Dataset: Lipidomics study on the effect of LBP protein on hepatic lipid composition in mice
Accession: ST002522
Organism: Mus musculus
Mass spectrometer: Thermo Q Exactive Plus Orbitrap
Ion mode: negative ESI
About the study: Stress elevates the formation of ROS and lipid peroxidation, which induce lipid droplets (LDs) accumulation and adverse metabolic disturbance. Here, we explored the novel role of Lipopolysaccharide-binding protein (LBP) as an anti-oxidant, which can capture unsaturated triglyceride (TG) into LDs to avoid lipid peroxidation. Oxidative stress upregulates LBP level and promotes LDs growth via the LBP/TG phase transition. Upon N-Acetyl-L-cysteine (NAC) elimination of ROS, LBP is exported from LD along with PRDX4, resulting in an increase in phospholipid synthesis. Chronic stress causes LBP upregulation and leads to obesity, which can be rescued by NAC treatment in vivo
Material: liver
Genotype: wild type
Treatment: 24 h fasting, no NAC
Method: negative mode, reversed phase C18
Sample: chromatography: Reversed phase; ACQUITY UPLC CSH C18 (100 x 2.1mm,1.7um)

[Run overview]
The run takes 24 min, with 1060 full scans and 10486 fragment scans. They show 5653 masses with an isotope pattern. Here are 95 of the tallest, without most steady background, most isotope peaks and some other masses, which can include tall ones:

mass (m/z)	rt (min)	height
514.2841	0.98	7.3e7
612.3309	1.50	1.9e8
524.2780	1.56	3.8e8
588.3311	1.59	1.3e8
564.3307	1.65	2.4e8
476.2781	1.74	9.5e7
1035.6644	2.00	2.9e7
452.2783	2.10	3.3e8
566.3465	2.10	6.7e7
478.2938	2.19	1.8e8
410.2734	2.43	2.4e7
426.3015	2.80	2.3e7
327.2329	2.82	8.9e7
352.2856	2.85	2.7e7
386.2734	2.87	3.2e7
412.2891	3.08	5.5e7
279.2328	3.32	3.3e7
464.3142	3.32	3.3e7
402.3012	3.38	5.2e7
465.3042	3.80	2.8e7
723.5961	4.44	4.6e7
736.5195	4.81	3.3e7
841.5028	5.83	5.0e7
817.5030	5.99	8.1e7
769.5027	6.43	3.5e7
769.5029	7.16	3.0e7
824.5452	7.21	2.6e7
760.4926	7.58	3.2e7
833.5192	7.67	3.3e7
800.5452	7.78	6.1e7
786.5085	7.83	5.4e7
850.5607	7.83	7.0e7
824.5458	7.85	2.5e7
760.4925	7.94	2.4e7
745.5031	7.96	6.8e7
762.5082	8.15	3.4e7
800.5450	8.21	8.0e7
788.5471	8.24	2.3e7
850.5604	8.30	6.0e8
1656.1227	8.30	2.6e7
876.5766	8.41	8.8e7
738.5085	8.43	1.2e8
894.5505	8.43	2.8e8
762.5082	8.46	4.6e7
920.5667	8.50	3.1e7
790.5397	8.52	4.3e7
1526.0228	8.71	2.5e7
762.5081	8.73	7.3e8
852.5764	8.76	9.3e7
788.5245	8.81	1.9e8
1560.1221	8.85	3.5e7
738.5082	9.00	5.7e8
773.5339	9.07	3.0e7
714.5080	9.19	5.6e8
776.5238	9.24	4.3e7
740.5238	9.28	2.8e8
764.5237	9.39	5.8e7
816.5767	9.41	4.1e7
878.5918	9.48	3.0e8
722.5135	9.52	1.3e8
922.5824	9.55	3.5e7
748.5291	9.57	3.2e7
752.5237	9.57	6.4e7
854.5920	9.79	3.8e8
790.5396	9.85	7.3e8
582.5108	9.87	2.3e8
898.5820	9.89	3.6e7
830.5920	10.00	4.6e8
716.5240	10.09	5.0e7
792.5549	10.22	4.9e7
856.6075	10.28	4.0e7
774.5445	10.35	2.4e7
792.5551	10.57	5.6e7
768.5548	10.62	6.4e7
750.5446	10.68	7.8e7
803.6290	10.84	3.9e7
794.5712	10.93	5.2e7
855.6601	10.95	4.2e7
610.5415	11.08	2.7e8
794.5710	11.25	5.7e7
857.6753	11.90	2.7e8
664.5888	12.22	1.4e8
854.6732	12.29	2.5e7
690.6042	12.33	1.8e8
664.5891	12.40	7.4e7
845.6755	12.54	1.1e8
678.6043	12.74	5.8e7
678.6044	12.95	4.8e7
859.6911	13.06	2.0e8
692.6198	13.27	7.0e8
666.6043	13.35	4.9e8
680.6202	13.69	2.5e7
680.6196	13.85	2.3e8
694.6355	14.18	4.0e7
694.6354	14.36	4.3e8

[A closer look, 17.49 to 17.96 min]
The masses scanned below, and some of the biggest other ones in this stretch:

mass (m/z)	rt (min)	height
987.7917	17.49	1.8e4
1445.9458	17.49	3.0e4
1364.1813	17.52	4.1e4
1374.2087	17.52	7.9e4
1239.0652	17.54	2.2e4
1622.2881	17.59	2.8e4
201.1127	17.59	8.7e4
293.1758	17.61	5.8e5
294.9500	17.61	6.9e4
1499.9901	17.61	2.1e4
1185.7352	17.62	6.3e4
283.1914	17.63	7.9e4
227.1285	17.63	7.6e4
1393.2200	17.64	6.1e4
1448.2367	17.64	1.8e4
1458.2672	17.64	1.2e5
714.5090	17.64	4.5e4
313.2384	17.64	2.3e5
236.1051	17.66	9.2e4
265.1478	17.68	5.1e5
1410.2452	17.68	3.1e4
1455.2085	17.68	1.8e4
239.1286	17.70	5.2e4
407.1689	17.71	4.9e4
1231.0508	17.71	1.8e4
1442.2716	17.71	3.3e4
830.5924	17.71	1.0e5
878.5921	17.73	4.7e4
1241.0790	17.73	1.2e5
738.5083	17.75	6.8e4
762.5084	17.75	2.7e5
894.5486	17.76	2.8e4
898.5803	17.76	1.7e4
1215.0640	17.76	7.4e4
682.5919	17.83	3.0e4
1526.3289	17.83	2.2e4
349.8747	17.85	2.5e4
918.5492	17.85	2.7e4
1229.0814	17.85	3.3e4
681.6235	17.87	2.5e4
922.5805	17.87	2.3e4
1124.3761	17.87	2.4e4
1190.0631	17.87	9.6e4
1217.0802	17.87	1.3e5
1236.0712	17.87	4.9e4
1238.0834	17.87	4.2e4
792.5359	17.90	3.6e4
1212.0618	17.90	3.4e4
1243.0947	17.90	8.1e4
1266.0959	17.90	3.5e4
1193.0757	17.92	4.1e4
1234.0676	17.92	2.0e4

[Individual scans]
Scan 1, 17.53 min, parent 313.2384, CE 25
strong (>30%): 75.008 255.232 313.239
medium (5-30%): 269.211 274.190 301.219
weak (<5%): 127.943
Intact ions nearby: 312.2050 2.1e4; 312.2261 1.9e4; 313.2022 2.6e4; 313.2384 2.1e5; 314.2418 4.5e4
Likely formula C18H34O4 ([M-H]-, ion C18H33O4-).

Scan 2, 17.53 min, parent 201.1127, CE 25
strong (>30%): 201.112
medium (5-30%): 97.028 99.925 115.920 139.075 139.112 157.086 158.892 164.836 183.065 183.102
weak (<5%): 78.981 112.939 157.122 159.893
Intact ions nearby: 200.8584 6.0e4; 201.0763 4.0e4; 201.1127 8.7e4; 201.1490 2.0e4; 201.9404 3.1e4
Best ion formula, uncertain: C10H17O4-. This scan alone may not settle the call. The spectrum may be mixed.

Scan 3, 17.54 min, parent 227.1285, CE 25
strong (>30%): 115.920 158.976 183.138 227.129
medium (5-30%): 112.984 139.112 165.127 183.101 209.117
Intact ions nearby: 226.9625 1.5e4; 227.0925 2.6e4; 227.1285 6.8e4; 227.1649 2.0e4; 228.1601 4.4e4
The ion is C12H19O4-. This scan alone may not settle the call. The spectrum may be mixed.

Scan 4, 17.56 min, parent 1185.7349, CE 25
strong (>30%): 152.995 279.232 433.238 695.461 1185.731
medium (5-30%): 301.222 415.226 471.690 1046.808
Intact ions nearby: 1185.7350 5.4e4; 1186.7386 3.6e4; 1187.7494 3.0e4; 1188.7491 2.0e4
Likely formula C63H112O16P2 ([M-H]-, ion C63H111O16P2-). Class: Glycerophospholipids.
Peak assignments:
- m/z 152.995 C3H6O5P-
- m/z 433.238 C28H33O4-
- m/z 695.461 C32H73O11P2-
- m/z 1185.731 C63H111O16P2- (precursor)
Ranked candidates for C63H112O16P2 [M-H]-:
- 43% CCCCCC=CCC=CCCCCCCCC(=O)OCC(O)COP(=O)(O)OCC(O)COP(=O)(O)OCC(COC(=O)CCCCCCCC=CCC=CCCCCC)OC(=O)CCCCCCCC=CCC=CCCCCC
- 15% 1,2,2'-trilinoleoyl-,1'-monolysocardiolipin, CCCCCC=CCC=CCCCCCCCC(=O)OCC(COP(=O)(O)OCC(O)COP(=O)(O)OCC(CO)OC(=O)CCCCCCCC=CCC=CCCCCC)OC(=O)CCCCCCCC=CCC=CCCCCC
- 42% something else

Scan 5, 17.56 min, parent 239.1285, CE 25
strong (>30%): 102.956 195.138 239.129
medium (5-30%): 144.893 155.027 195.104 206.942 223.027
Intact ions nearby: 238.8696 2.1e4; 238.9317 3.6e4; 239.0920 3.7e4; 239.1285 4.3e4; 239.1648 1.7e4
Best ion formula, uncertain: C13H19O4-. Another ion of the same compound would help confirm this. The spectrum may be mixed.

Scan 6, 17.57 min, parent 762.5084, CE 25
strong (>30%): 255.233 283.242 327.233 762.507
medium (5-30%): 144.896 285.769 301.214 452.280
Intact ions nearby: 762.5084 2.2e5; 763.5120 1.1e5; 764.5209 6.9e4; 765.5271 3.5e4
Likely formula C43H74NO8P ([M-H]-, ion C43H73NO8P-). Class: Glycerophospholipids.
Peak assignments:
- m/z 255.233 C16H31O2-
- m/z 283.242 C21H31-
- m/z 327.233 C22H31O2-
- m/z 452.280 C28H38NO4-
- m/z 762.507 C43H73NO8P- (precursor)

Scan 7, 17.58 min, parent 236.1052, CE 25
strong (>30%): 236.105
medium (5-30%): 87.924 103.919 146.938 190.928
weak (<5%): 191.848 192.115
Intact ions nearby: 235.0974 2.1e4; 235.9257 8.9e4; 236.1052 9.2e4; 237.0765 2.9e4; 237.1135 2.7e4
Reads as inorganic or metal-containing ion. The spectrum may be mixed.

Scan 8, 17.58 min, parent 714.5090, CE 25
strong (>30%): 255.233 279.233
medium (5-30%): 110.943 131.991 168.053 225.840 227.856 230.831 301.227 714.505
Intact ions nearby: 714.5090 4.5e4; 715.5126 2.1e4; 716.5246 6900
Likely formula C39H74NO8P ([M-H]-, ion C39H73NO8P-). Class: Glycerophospholipids. This scan alone may not settle the call.
Peak assignments:
- m/z 255.233 C16H31O2-
- m/z 279.233 C18H31O2-
- m/z 714.505 C39H73NO8P- (precursor)

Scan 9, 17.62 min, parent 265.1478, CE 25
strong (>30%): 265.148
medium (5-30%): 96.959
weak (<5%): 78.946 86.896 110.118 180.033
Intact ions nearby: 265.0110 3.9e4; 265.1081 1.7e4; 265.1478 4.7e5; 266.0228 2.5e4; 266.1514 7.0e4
Best ion formula, uncertain: C12H25O4S-.

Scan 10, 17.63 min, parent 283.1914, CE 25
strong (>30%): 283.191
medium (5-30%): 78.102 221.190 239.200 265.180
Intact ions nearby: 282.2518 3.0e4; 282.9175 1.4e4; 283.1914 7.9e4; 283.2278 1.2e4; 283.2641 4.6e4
Likely formula C16H28O4 ([M-H]-, ion C16H27O4-). Class: Fatty Acyls. The spectrum may be mixed.
Peak assignments:
- m/z 239.200 C15H27O2- (CO2 lost)
- m/z 265.180 C16H25O3- (H2O lost)
- m/z 283.191 C16H27O4- (precursor)
Ranked candidates for C16H28O4 [M-H]-:
- 12% Koninginin A, CCCCCCC1OC23OC1CCC2C(O)CCC3O
- 10% 8-[(1R,2S)-2-(2-carboxyethyl)cyclopentyl]octanoic acid, O=C(O)CCCCCCCC1CCCC1CCC(=O)O
- 78% something else

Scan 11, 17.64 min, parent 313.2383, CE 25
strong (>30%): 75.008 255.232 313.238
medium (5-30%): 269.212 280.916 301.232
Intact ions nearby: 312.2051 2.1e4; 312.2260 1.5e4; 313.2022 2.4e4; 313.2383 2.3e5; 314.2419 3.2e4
Likely formula C18H34O4 ([M-H]-, ion C18H33O4-).

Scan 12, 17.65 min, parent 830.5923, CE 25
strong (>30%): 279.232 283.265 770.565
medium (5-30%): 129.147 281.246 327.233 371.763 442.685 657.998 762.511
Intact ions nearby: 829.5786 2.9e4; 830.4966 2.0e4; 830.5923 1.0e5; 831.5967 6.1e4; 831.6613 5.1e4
[M+HCOO]- of PC 18:0_18:2, C44H84NO8P (rule-based lipid annotation).
Peak assignments:
- m/z 279.232 C18H31O2-
- m/z 283.265 C18H35O2-
- m/z 327.233 C22H31O2-

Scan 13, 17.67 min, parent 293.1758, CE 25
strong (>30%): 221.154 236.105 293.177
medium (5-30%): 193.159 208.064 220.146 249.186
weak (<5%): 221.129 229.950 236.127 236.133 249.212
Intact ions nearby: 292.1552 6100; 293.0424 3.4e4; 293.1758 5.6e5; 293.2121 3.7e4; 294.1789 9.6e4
The ion is C17H25O4-.
Peak assignments:
- m/z 193.159 C13H21O- (C4H4O3 lost)
- m/z 220.146 C14H20O2-•
- m/z 221.154 C14H21O2- (C3H4O2 lost)
- m/z 236.105 C13H16O4-•
- m/z 249.186 C16H25O2- (CO2 lost)
- m/z 293.177 C17H25O4- (precursor)

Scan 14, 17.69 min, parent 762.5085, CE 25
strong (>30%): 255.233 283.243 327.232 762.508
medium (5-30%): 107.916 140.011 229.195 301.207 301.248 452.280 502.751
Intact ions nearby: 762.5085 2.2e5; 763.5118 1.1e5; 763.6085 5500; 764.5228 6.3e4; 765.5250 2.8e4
The fragments point to phosphatidylethanolamine: PE 16:0_22:6, C43H74NO8P, [M-H]-.
Peak assignments:
- m/z 140.011 C2H7NO4P-
- m/z 229.195 C17H25-
- m/z 255.233 C16H31O2-
- m/z 283.243 C21H31-
- m/z 327.232 C22H31O2-
- m/z 452.280 C28H38NO4-
- m/z 762.508 C43H73NO8P- (precursor)

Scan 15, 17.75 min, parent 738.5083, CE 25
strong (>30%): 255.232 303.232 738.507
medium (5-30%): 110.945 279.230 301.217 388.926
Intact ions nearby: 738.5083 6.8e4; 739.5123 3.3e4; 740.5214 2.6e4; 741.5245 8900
Likely formula C41H74NO8P ([M-H]-, ion C41H73NO8P-). Class: Glycerophospholipids.
Peak assignments:
- m/z 255.232 C16H31O2-
- m/z 301.217 C20H29O2-
- m/z 303.232 C20H31O2-
- m/z 738.507 C41H73NO8P- (precursor)

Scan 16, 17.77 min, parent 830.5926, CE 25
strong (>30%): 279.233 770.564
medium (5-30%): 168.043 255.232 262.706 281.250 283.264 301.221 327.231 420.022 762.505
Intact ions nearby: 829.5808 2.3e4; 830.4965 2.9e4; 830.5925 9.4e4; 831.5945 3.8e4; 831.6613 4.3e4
Likely formula C44H84NO8P ([M+HCOO]-, ion C45H85NO10P-). Class: Glycerophospholipids.
Peak assignments:
- m/z 168.043 C4H11NO4P-
- m/z 279.233 C18H31O2-
- m/z 283.264 C18H35O2-

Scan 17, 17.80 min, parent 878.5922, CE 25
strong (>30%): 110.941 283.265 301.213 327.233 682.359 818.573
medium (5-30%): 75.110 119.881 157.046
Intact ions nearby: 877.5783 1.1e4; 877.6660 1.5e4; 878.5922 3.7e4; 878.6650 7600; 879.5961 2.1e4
Lipid: PC 18:0_22:6 (C48H84NO8P, [M+HCOO]-).
Peak assignments:
- m/z 327.233 C22H31O2-

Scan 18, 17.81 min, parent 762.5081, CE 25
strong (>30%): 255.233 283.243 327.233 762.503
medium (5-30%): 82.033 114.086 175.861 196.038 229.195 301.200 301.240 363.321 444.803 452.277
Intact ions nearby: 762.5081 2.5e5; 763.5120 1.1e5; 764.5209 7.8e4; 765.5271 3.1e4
phosphatidylethanolamine; PE 16:0_22:6; C43H74NO8P; [M-H]-.
Peak assignments:
- m/z 196.038 C5H11NO5P-
- m/z 229.195 C17H25-
- m/z 255.233 C16H31O2-
- m/z 283.243 C21H31-
- m/z 301.240 C20H31NO-•
- m/z 327.233 C22H31O2-
- m/z 452.277 C21H43NO7P-
- m/z 762.503 C43H73NO8P- (precursor)

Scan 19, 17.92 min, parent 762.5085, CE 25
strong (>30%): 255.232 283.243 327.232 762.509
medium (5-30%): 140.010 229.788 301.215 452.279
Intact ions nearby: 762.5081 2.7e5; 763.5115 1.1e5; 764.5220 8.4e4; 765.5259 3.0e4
The fragments point to phosphatidylethanolamine: PE 16:0_22:6, C43H74NO8P, [M-H]-.
Peak assignments:
- m/z 255.232 C16H31O2-
- m/z 283.243 C21H31-
- m/z 327.232 C22H31O2-
- m/z 452.279 C21H43NO7P-
- m/z 762.509 C43H73NO8P- (precursor)

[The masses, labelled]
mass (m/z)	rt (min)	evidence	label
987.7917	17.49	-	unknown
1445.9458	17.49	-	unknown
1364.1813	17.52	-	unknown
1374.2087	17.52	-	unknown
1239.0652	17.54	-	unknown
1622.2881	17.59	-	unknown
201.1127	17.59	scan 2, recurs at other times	tentatively C10H17O4- (the spectrum may be mixed) (perhaps background, or a peak's tail)
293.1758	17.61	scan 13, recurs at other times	C17H25O4- (perhaps background, or a peak's tail)
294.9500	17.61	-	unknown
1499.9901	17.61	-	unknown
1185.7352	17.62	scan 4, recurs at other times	probably C63H112O16P2 [M-H]- (perhaps background, or a peak's tail)
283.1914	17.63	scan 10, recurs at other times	probably C16H28O4 [M-H]- (the spectrum may be mixed) (perhaps background, or a peak's tail)
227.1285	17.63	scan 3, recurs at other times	probably C12H19O4- (the spectrum may be mixed) (perhaps background, or a peak's tail)
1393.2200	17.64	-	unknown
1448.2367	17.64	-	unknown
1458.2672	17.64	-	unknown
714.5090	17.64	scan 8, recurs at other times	probably C39H74NO8P [M-H]- (perhaps background, or a peak's tail)
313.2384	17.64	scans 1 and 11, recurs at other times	probably C18H34O4 [M-H]- (perhaps background, or a peak's tail)
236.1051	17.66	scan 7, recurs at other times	probably an inorganic or metal-containing ion (perhaps background, or a peak's tail)
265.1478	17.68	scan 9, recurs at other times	tentatively C12H25O4S- (perhaps background, or a peak's tail)
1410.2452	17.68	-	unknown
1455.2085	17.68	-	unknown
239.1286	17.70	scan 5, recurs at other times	tentatively C13H19O4- (the spectrum may be mixed) (perhaps background, or a peak's tail)
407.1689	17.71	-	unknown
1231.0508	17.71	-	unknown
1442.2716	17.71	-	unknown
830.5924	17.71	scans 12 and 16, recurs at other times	PC 18:0_18:2, C44H84NO8P [M+HCOO]- (perhaps background, or a peak's tail)
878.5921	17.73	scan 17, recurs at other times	PC 18:0_22:6, C48H84NO8P [M+HCOO]- (perhaps background, or a peak's tail)
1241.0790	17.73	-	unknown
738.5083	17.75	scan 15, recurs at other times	probably C41H74NO8P [M-H]- (perhaps background, or a peak's tail)
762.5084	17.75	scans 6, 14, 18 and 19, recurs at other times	PE 16:0_22:6, C43H74NO8P [M-H]- (perhaps background, or a peak's tail)
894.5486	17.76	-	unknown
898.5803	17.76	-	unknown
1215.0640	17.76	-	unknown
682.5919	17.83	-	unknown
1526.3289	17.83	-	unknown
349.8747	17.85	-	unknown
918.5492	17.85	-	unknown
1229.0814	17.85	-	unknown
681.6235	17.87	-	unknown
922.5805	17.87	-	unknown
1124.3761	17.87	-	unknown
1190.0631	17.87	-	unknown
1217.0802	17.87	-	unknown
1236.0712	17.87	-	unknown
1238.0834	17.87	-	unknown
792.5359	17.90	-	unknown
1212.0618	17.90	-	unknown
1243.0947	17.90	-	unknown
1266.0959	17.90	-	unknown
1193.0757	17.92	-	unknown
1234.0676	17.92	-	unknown